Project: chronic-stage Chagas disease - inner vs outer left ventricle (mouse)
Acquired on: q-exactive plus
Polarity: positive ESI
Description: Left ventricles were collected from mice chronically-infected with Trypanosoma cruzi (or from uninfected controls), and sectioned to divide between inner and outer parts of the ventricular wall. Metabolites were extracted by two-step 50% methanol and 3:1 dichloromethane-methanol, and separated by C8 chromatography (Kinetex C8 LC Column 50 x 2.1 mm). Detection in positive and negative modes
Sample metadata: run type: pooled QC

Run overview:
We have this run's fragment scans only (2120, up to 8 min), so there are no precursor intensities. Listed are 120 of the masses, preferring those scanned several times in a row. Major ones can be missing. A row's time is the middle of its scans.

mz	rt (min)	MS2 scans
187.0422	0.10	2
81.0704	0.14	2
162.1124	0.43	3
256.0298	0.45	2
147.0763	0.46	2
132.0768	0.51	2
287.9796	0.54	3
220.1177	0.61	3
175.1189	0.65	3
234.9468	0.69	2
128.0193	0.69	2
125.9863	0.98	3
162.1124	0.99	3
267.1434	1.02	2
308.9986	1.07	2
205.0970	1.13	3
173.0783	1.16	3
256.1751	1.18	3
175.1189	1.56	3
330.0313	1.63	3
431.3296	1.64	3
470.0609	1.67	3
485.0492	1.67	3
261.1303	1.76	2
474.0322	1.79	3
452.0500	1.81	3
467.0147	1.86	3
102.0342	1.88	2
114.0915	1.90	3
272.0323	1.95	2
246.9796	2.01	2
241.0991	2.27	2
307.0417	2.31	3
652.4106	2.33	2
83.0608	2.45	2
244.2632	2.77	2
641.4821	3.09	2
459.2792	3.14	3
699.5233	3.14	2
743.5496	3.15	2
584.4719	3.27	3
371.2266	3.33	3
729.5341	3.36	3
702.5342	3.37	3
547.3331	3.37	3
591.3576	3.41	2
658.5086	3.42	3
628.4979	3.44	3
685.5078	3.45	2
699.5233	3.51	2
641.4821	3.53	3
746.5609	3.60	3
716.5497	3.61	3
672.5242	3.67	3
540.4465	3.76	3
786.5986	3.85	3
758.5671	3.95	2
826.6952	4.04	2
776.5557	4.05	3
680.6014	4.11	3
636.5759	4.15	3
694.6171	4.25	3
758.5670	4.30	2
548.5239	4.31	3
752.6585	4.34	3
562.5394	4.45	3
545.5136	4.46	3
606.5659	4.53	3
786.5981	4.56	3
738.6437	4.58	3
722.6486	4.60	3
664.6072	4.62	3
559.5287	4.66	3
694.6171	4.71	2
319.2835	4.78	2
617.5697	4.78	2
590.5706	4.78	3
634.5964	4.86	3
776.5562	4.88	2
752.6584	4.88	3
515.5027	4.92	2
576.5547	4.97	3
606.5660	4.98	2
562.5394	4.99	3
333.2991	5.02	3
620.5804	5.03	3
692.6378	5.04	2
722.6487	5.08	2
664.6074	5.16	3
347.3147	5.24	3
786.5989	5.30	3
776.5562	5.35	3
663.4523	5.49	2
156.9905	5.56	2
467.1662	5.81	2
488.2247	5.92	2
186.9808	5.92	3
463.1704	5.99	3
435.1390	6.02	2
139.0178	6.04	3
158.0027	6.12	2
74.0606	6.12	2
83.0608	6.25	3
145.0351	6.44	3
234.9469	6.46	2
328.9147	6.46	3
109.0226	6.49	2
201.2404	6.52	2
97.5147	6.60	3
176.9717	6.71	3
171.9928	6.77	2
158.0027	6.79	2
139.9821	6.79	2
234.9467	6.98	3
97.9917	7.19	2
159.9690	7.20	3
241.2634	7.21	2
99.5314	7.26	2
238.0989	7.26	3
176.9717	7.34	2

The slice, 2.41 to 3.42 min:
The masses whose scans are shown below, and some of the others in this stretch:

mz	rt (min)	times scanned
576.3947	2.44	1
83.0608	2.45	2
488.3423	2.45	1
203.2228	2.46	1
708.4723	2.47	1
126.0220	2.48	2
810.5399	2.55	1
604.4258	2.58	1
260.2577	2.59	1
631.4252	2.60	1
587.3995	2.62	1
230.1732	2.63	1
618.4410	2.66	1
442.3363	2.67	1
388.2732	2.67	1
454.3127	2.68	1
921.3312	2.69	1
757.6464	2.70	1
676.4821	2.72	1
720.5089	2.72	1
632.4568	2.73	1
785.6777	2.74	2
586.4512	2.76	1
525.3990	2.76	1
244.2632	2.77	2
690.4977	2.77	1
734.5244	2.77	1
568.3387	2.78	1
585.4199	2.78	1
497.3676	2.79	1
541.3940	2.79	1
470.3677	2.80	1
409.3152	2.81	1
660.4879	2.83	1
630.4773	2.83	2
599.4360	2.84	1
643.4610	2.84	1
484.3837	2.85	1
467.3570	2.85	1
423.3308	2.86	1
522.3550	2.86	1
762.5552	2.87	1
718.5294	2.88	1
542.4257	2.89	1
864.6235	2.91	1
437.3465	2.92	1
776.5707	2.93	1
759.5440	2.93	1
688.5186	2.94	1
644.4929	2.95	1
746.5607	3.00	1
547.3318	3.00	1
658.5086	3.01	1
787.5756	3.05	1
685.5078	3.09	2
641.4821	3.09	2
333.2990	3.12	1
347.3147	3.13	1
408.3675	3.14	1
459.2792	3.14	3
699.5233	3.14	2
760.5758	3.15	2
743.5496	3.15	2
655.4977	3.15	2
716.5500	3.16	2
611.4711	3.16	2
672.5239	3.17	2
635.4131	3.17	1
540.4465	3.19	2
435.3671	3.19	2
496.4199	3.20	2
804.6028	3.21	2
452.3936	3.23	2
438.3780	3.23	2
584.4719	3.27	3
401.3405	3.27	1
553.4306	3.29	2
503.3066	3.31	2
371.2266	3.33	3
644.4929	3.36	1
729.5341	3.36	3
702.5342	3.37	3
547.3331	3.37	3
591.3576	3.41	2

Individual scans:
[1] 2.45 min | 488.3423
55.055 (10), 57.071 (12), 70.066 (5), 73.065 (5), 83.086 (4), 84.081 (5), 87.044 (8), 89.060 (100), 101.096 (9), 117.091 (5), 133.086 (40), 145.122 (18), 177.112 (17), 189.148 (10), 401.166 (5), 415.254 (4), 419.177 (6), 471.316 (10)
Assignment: Ion formula C22H50NO10+; adduct and structure open. Class: Organooxygen compounds.

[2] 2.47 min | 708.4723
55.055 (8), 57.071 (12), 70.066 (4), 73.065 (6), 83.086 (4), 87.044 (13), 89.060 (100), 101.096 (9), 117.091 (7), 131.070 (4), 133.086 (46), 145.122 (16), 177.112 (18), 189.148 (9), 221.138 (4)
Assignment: Likely formula C32H66O15 ([M+NH4]+, ion C32H70NO15+). Class: Organooxygen compounds.
Structure candidates for C32H66O15 [M+NH4]+, most likely first: CCCCOCCOCCOCCOCCOCCOCCOCCOCCOCCOCCOCCOCCOCCOCCO 44%; CCCCC(O)COCCOCCOCCOCCOCCOCCOCCOCCOCCOCCOCCOCCOCCO (in silico) 3%; not listed 53%

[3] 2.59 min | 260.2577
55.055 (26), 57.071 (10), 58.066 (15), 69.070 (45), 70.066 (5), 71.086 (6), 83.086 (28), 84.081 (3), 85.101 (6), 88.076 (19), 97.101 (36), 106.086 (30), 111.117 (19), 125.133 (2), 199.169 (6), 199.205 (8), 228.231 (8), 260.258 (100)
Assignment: Ion formula C15H34NO2+; adduct and structure open.

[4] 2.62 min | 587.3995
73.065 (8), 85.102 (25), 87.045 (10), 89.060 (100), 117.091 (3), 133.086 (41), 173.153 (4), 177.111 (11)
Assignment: Ion formula C28H59O12+; adduct and structure open. Class: Organooxygen compounds.

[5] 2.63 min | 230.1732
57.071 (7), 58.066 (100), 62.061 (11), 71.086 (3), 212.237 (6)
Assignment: Small ions: 62.061 C2H8NO+. Formula: undetermined. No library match.

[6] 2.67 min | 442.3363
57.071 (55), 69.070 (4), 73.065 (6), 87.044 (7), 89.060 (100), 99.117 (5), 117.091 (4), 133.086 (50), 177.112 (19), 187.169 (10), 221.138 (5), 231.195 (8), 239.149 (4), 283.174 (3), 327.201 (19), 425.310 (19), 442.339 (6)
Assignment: Likely formula C21H44O8 ([M+NH4]+, ion C21H48NO8+). Class: Organooxygen compounds.
Structure candidates for C21H44O8 [M+NH4]+, most likely first: CCCCCCCOCCOCCOCCOCCOCCOCCOCCO 48%; CCC(C)CCCOCCOCCOCCOCCOCCOCCOCCO 6%; not listed 46%

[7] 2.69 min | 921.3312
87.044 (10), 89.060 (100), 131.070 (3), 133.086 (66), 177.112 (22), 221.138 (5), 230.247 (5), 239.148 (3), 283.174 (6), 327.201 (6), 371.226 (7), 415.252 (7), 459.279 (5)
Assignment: Small ions: 89.060 C4H9O2+, 87.044 C4H7O2+. Commonly read as 89.060 (polyethylene glycol unit), though other structures fit. Formula: undetermined. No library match.

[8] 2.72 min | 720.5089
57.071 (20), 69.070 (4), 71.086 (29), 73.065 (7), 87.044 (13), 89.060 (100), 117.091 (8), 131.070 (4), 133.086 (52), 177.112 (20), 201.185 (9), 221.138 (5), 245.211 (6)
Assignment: Likely formula C34H70O14 ([M+NH4]+, ion C34H74NO14+). Class: Organooxygen compounds.
Structure candidates for C34H70O14 [M+NH4]+, most likely first: CCCCCCCCOCCOCCOCCOCCOCCOCCOCCOCCOCCOCCOCCOCCOCCO 43%; not listed 57%

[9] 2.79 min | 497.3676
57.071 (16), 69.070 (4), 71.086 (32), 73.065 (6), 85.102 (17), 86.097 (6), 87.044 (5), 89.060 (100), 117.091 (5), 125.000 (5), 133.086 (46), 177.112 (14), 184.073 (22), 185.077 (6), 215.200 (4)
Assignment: Ion formula C25H53O9+; adduct and structure open. Class: Organooxygen compounds.

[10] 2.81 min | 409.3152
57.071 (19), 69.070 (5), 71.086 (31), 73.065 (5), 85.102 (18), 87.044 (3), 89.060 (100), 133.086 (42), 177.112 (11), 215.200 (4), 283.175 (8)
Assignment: Likely formula C21H44O7 ([M+H]+, ion C21H45O7+). Class: Organooxygen compounds.

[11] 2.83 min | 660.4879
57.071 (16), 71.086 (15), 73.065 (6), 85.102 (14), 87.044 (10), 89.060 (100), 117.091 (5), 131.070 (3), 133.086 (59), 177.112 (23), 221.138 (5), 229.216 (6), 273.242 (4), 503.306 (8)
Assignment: [M+NH4]+ of C32H66O12; a weak lead is CCCCCCCCCCOCCOCCOCCOCCOCCOCCOCCOCCOCCOCCOCCO or something close to it.

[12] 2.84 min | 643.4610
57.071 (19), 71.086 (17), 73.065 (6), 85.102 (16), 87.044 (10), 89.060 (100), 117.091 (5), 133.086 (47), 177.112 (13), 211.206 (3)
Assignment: Comes out with scan 11, and together they fit one molecule, C32H66O12, as [M+NH4]+ there and [M+H]+ here. That would make the ion C32H67O12+.

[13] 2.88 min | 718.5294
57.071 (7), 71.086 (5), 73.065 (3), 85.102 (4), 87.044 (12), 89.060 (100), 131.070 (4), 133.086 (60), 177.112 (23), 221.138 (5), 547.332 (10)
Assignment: Likely formula C35H72O13 ([M+NH4]+, ion C35H76NO13+). Class: Organooxygen compounds.
Structure candidates for C35H72O13 [M+NH4]+, most likely first: CCCCCCCCCCCOCCOCCOCCOCCOCCOCCOCCOCCOCCOCCOCCOCCO 48%; not listed 52%

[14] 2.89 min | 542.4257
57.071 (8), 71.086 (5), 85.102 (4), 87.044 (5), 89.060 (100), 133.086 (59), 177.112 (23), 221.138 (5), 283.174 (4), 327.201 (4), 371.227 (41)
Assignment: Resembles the [M+NH4]+ spectrum of Polidocanol (CCCCCCCCCCCCOCCOCCOCCOCCOCCOCCOCCOCCOCCO, m/z 600.4681); the precursor differs by -C3H6O. So [M+NH4]+ of C27H56O9. The scaffold is a hypothesis.

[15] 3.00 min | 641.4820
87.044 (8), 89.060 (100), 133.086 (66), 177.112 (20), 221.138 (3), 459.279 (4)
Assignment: Likely formula C33H68O11 ([M+H]+, ion C33H69O11+).
Structure candidates for C33H68O11 [M+H]+, most likely first: C13-Alcohol-10-ethoxylate, CCCCCCCCCCCCCOCCOCCOCCOCCOCCOCCOCCOCCOCCOCCO 16%; not listed 84%

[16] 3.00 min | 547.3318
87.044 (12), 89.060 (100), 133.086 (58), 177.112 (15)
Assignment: [M+H]+ of C24H50O13; best candidate, uncertain: dodecaethylene glycol, OCCOCCOCCOCCOCCOCCOCCOCCOCCOCCOCCOCCO. Class: Organooxygen compounds.
Structure candidates for C24H50O13 [M+H]+, most likely first: dodecaethylene glycol, OCCOCCOCCOCCOCCOCCOCCOCCOCCOCCOCCOCCO 63%; not listed 37%

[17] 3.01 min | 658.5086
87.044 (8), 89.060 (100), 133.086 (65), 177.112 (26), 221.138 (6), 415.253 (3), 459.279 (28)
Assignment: Elutes with scan 15, and the two masses fit one molecule, C33H68O11, as [M+H]+ there and [M+NH4]+ here. So this ion is probably C33H72NO11+.
Structure candidates for C33H68O11 [M+NH4]+, most likely first: C13-Alcohol-10-ethoxylate, CCCCCCCCCCCCCOCCOCCOCCOCCOCCOCCOCCOCCOCCOCCO 23%; CCCCCCCCCCCC(C)OCCOCCOCCOCCOCCOCCOCCOCCOCCOCCO 20%; CC(C)CCCCCCCCCCOCCOCCOCCOCCOCCOCCOCCOCCOCCOCCO 5%; not listed 52%

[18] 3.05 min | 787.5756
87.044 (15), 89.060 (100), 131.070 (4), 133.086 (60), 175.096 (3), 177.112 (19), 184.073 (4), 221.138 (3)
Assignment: [M+H]+ of C40H82O14; a weak lead is CCCCCCCCCCCCCCOCCOCCOCCOCCOCCOCCOCCOCCOCCOCCOCCOCCOCCO or something close to it. Class: Organooxygen compounds.

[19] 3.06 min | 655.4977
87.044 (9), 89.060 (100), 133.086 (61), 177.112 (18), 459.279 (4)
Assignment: [M+H]+ of C34H70O11; a weak lead is CCCCCCCCCCCCCCOCCOCCOCCOCCOCCOCCOCCOCCOCCOCCO or something close to it. Class: Organooxygen compounds.

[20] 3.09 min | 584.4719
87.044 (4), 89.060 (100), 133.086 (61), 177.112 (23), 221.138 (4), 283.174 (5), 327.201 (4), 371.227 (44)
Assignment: [M+NH4]+ of C30H62O9; a weak lead is CCCCCCCCCCCCCCOCCOCCOCCOCCOCCOCCOCCOCCO or something close to it.

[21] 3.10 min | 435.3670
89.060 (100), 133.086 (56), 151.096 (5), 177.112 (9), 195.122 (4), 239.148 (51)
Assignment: [M+H]+ of C24H50O6; a weak lead is CCCCCCCCCCCCCCOCCOCCOCCOCCOCCO or something close to it. Class: Organooxygen compounds.
Structure candidates for C24H50O6 [M+H]+, most likely first: CCCCCCCCCCCCCCOCCOCCOCCOCCOCCO 41%; CCCCCCCCCCCCC(C)OCCOCCOCCOCCOCCO (in silico) 3%; not listed 56%

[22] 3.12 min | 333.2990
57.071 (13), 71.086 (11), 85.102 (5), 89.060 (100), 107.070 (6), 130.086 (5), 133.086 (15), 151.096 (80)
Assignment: [M+H]+ of C19H40O4; a weak lead is 2-[2-(2-tridecoxyethoxy)ethoxy]ethanol, CCCCCCCCCCCCCOCCOCCOCCO or something close to it. Class: Organooxygen compounds.

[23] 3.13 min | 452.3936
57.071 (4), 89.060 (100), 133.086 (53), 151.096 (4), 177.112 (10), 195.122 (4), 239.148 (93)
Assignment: [M+NH4]+ of C24H50O6; a weak lead is CCCCCCCCCCCCCCOCCOCCOCCOCCOCCO or something close to it. Class: Organooxygen compounds.

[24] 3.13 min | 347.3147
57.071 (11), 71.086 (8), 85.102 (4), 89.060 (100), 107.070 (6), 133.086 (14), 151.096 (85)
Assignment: [M+H]+ of C20H42O4; a weak lead is 2-[2-(2-tetradecoxyethoxy)ethoxy]ethanol, CCCCCCCCCCCCCCOCCOCCOCCO or something close to it. Class: Organooxygen compounds.
Structure candidates for C20H42O4 [M+H]+, most likely first: 2-[2-(2-tetradecoxyethoxy)ethoxy]ethanol, CCCCCCCCCCCCCCOCCOCCOCCO 43%; not listed 57%

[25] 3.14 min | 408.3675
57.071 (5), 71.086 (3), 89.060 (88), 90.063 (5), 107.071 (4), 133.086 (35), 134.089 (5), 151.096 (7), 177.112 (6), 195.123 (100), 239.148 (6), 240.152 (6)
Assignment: [M+NH4]+ of C22H46O5; a weak lead is 2-[2-[2-(2-tetradecoxyethoxy)ethoxy]ethoxy]ethanol, CCCCCCCCCCCCCCOCCOCCOCCOCCO or something close to it. Class: Organooxygen compounds.
Structure candidates for C22H46O5 [M+NH4]+, most likely first: 2-[2-[2-(2-tetradecoxyethoxy)ethoxy]ethoxy]ethanol, CCCCCCCCCCCCCCOCCOCCOCCOCCO 38%; not listed 62%

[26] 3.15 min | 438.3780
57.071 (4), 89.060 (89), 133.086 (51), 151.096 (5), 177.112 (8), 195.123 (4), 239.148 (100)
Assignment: Likely formula C23H48O6 ([M+NH4]+, ion C23H52NO6+). Class: Organooxygen compounds.
Structure candidates for C23H48O6 [M+NH4]+, most likely first: 2-[2-[2-[2-(2-tridecoxyethoxy)ethoxy]ethoxy]ethoxy]ethanol, CCCCCCCCCCCCCOCCOCCOCCOCCOCCO 20%; CCCCCCCCCCCC(C)OCCOCCOCCOCCOCCO (in silico) 11%; not listed 69%

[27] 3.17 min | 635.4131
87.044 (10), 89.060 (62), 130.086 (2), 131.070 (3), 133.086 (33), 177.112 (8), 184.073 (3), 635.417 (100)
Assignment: Likely formula C31H64O10 ([M+K]+, ion C31H64KO10+). This ion alone may not settle the call.

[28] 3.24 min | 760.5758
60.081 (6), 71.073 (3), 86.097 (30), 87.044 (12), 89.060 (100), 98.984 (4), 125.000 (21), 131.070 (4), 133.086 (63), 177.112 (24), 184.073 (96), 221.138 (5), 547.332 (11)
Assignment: Small ions: 89.060 C4H9O2+, 87.044 C4H7O2+, 86.097 C5H12N+, 60.081 C3H10N+. Commonly read as 89.060 (polyethylene glycol unit), though other structures fit. Formula: undetermined. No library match.

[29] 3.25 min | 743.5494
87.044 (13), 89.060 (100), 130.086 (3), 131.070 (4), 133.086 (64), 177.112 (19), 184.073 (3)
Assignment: [M+H]+ of C38H78O13; a weak lead is CCCCCCCCCCCCCCOCCOCCOCCOCCOCCOCCOCCOCCOCCOCCOCCOCCO or something close to it.

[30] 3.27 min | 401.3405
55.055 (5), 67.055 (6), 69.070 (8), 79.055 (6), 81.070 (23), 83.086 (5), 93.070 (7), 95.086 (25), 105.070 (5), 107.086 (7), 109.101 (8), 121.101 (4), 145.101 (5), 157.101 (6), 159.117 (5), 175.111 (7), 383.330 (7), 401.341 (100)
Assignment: Ion formula C27H45O2+; adduct and structure open. Class: Steroids and steroid derivatives.

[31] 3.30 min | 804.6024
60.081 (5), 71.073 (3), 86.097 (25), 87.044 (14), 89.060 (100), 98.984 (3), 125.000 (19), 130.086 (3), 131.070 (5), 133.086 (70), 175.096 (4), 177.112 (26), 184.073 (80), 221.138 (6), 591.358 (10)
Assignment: Small ions: 89.060 C4H9O2+, 87.044 C4H7O2+, 86.097 C5H12N+. Commonly read as 89.060 (polyethylene glycol unit), though other structures fit. Formula: undetermined. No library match.

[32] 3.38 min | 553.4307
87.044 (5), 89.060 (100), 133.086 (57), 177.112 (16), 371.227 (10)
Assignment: Likely formula C29H60O9 ([M+H]+, ion C29H61O9+).
Structure candidates for C29H60O9 [M+H]+, most likely first: CCCCCCCCCCCC(C)OCCOCCOCCOCCOCCOCCOCCOCCO 14%; CCCCCCCCCCCCCOCCOCCOCCOCCOCCOCCOCCOCCO 11%; not listed 75%

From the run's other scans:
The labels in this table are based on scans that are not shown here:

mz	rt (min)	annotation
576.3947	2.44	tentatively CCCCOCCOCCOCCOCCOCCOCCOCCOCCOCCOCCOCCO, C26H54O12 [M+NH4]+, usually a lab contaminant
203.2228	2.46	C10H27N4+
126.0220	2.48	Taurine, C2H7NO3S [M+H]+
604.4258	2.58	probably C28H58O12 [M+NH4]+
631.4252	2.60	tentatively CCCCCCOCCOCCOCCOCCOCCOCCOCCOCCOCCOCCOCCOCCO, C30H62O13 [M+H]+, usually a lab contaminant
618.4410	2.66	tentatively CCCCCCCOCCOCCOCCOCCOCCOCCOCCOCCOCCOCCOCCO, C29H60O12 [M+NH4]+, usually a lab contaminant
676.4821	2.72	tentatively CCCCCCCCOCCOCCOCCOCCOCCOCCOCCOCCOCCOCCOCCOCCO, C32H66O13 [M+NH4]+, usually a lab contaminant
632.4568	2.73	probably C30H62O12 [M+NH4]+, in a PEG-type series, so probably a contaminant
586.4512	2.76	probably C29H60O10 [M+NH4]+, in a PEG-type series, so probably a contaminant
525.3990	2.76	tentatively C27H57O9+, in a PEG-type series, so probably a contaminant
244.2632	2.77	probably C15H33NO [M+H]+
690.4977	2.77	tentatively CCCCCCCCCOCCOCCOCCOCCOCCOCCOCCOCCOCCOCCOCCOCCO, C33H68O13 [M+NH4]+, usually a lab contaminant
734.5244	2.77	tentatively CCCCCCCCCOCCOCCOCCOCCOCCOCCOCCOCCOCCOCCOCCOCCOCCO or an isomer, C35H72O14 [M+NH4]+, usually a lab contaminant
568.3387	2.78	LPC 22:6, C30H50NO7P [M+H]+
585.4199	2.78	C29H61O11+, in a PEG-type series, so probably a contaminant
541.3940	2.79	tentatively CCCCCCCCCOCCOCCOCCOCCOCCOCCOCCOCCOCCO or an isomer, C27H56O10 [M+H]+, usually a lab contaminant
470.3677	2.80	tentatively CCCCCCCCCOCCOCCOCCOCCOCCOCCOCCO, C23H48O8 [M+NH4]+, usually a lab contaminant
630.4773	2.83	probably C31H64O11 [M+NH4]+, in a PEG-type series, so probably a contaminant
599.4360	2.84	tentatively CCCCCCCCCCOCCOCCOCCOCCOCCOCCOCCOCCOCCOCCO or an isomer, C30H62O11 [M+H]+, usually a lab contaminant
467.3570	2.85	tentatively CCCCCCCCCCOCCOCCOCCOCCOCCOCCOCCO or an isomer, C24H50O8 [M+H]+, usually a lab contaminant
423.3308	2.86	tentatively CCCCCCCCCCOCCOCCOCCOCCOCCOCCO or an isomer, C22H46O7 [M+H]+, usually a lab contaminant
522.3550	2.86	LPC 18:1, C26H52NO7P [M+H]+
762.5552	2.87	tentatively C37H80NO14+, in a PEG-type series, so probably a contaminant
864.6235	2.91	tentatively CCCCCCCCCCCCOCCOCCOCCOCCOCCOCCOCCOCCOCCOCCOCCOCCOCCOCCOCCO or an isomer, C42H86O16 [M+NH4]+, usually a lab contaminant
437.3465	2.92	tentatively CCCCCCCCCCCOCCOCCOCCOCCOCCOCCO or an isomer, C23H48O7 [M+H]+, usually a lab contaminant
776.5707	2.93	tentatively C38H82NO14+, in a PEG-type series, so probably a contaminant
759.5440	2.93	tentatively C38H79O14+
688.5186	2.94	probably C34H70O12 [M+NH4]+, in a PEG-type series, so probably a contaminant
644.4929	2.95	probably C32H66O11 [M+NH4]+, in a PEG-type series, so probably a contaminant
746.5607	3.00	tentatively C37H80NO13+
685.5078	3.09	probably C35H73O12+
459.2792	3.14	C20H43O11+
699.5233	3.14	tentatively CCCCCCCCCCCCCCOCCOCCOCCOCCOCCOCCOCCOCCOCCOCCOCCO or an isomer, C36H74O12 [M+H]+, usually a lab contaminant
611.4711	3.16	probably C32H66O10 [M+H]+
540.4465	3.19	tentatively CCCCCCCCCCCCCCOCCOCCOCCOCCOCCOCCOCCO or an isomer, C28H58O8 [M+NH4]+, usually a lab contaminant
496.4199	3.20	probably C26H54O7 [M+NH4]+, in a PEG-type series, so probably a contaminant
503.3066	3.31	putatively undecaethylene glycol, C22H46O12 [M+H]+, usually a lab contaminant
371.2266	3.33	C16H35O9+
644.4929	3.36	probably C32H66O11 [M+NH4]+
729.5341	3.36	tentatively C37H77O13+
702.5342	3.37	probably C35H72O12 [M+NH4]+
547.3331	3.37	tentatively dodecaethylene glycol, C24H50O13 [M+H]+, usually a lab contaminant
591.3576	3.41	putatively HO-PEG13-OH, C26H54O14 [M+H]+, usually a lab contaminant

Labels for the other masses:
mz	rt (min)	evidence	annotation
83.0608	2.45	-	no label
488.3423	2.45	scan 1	C22H50NO10+, in a PEG-type series, so probably a contaminant
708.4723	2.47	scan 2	probably C32H66O15 [M+NH4]+, in a PEG-type series, so probably a contaminant
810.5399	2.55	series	probably a PEG-type polymer or detergent, in a series with steps of C2H4O
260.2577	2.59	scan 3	C15H34NO2+
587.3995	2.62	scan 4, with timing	probably [M+H]+ of the molecule that gives 604.4258 (C28H58O12)
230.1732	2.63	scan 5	no label
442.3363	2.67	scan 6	probably C21H44O8 [M+NH4]+, in a PEG-type series, so probably a contaminant
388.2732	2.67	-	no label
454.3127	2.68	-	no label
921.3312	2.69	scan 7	no label
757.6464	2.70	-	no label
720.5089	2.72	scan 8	probably C34H70O14 [M+NH4]+, in a PEG-type series, so probably a contaminant
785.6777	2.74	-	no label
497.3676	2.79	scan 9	C25H53O9+, in a PEG-type series, so probably a contaminant
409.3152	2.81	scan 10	probably C21H44O7 [M+H]+, in a PEG-type series, so probably a contaminant
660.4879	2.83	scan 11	tentatively CCCCCCCCCCOCCOCCOCCOCCOCCOCCOCCOCCOCCOCCOCCO or an isomer, C32H66O12 [M+NH4]+, usually a lab contaminant
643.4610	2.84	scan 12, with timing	probably [M+H]+ of the molecule that gives 660.4879 (tentatively CCCCCCCCCCOCCOCCOCCOCCOCCOCCOCCOCCOCCOCCOCCO or an isomer), usually a lab contaminant
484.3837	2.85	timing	probably [M+NH4]+ of the molecule that gives 467.3570 (tentatively CCCCCCCCCCOCCOCCOCCOCCOCCOCCOCCO or an isomer), usually a lab contaminant
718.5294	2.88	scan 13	probably C35H72O13 [M+NH4]+, in a PEG-type series, so probably a contaminant
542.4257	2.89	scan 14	probably C27H56O9 [M+NH4]+, in a PEG-type series, so probably a contaminant
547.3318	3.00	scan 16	tentatively dodecaethylene glycol, C24H50O13 [M+H]+, usually a lab contaminant
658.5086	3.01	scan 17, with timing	probably [M+NH4]+ of the molecule that gives 641.4821 (C33H68O11)
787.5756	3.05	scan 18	tentatively CCCCCCCCCCCCCCOCCOCCOCCOCCOCCOCCOCCOCCOCCOCCOCCOCCOCCO or an isomer, C40H82O14 [M+H]+, usually a lab contaminant
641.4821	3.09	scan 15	probably C33H68O11 [M+H]+
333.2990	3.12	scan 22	tentatively 2-[2-(2-tridecoxyethoxy)ethoxy]ethanol or an isomer, C19H40O4 [M+H]+, usually a lab contaminant
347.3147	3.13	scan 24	tentatively 2-[2-(2-tetradecoxyethoxy)ethoxy]ethanol or an isomer, C20H42O4 [M+H]+, usually a lab contaminant
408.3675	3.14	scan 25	tentatively 2-[2-[2-(2-tetradecoxyethoxy)ethoxy]ethoxy]ethanol or an isomer, C22H46O5 [M+NH4]+, usually a lab contaminant
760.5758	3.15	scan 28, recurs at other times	no label (perhaps background, or a peak's tail)
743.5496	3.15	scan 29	tentatively CCCCCCCCCCCCCCOCCOCCOCCOCCOCCOCCOCCOCCOCCOCCOCCOCCO or an isomer, C38H78O13 [M+H]+, usually a lab contaminant
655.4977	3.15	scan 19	tentatively CCCCCCCCCCCCCCOCCOCCOCCOCCOCCOCCOCCOCCOCCOCCO or an isomer, C34H70O11 [M+H]+, usually a lab contaminant
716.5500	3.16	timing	probably [M+NH4]+ of the molecule that gives 699.5233 (C36H74O12), usually a lab contaminant
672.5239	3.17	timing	probably [M+NH4]+ of the molecule that gives 655.4977 (C34H70O11), usually a lab contaminant
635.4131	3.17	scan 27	probably C31H64O10 [M+K]+
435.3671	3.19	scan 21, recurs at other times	tentatively CCCCCCCCCCCCCCOCCOCCOCCOCCOCCO or an isomer, C24H50O6 [M+H]+, usually a lab contaminant (perhaps background, or a peak's tail)
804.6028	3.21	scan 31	no label
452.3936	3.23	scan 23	tentatively CCCCCCCCCCCCCCOCCOCCOCCOCCOCCO or an isomer, C24H50O6 [M+NH4]+, usually a lab contaminant
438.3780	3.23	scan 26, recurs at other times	probably C23H48O6 [M+NH4]+ (perhaps background, or a peak's tail)
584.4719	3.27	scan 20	tentatively CCCCCCCCCCCCCCOCCOCCOCCOCCOCCOCCOCCOCCO or an isomer, C30H62O9 [M+NH4]+, usually a lab contaminant
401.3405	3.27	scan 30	C27H45O2+
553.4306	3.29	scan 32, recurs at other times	probably C29H60O9 [M+H]+ (perhaps background, or a peak's tail)

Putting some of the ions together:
- At 2.58 min, 2 masses probably come from one molecule, C28H58O12: 604.4258 [M+NH4]+ and 587.3995 [M+H]+.
- At 2.83 min, 2 masses probably come from one molecule, tentatively CCCCCCCCCCOCCOCCOCCOCCOCCOCCOCCOCCOCCOCCOCCO or an isomer (C32H66O12), usually a lab contaminant: 660.4879 [M+NH4]+ and 643.4610 [M+H]+.
- At 2.85 min, 2 masses probably come from one molecule, tentatively CCCCCCCCCCOCCOCCOCCOCCOCCOCCOCCO or an isomer (C24H50O8), usually a lab contaminant: 467.3570 [M+H]+ and 484.3837 [M+NH4]+.
- At 3.09 min, 2 masses probably come from one molecule, C33H68O11: 641.4821 [M+H]+ and 658.5086 [M+NH4]+.
- At 3.14 min, 2 masses probably come from one molecule, tentatively CCCCCCCCCCCCCCOCCOCCOCCOCCOCCOCCOCCOCCOCCOCCOCCO or an isomer (C36H74O12), usually a lab contaminant: 699.5233 [M+H]+ and 716.5500 [M+NH4]+.
- At 3.15 min, 2 masses probably come from one molecule, tentatively CCCCCCCCCCCCCCOCCOCCOCCOCCOCCOCCOCCOCCOCCOCCO or an isomer (C34H70O11), usually a lab contaminant: 655.4977 [M+H]+ and 672.5239 [M+NH4]+.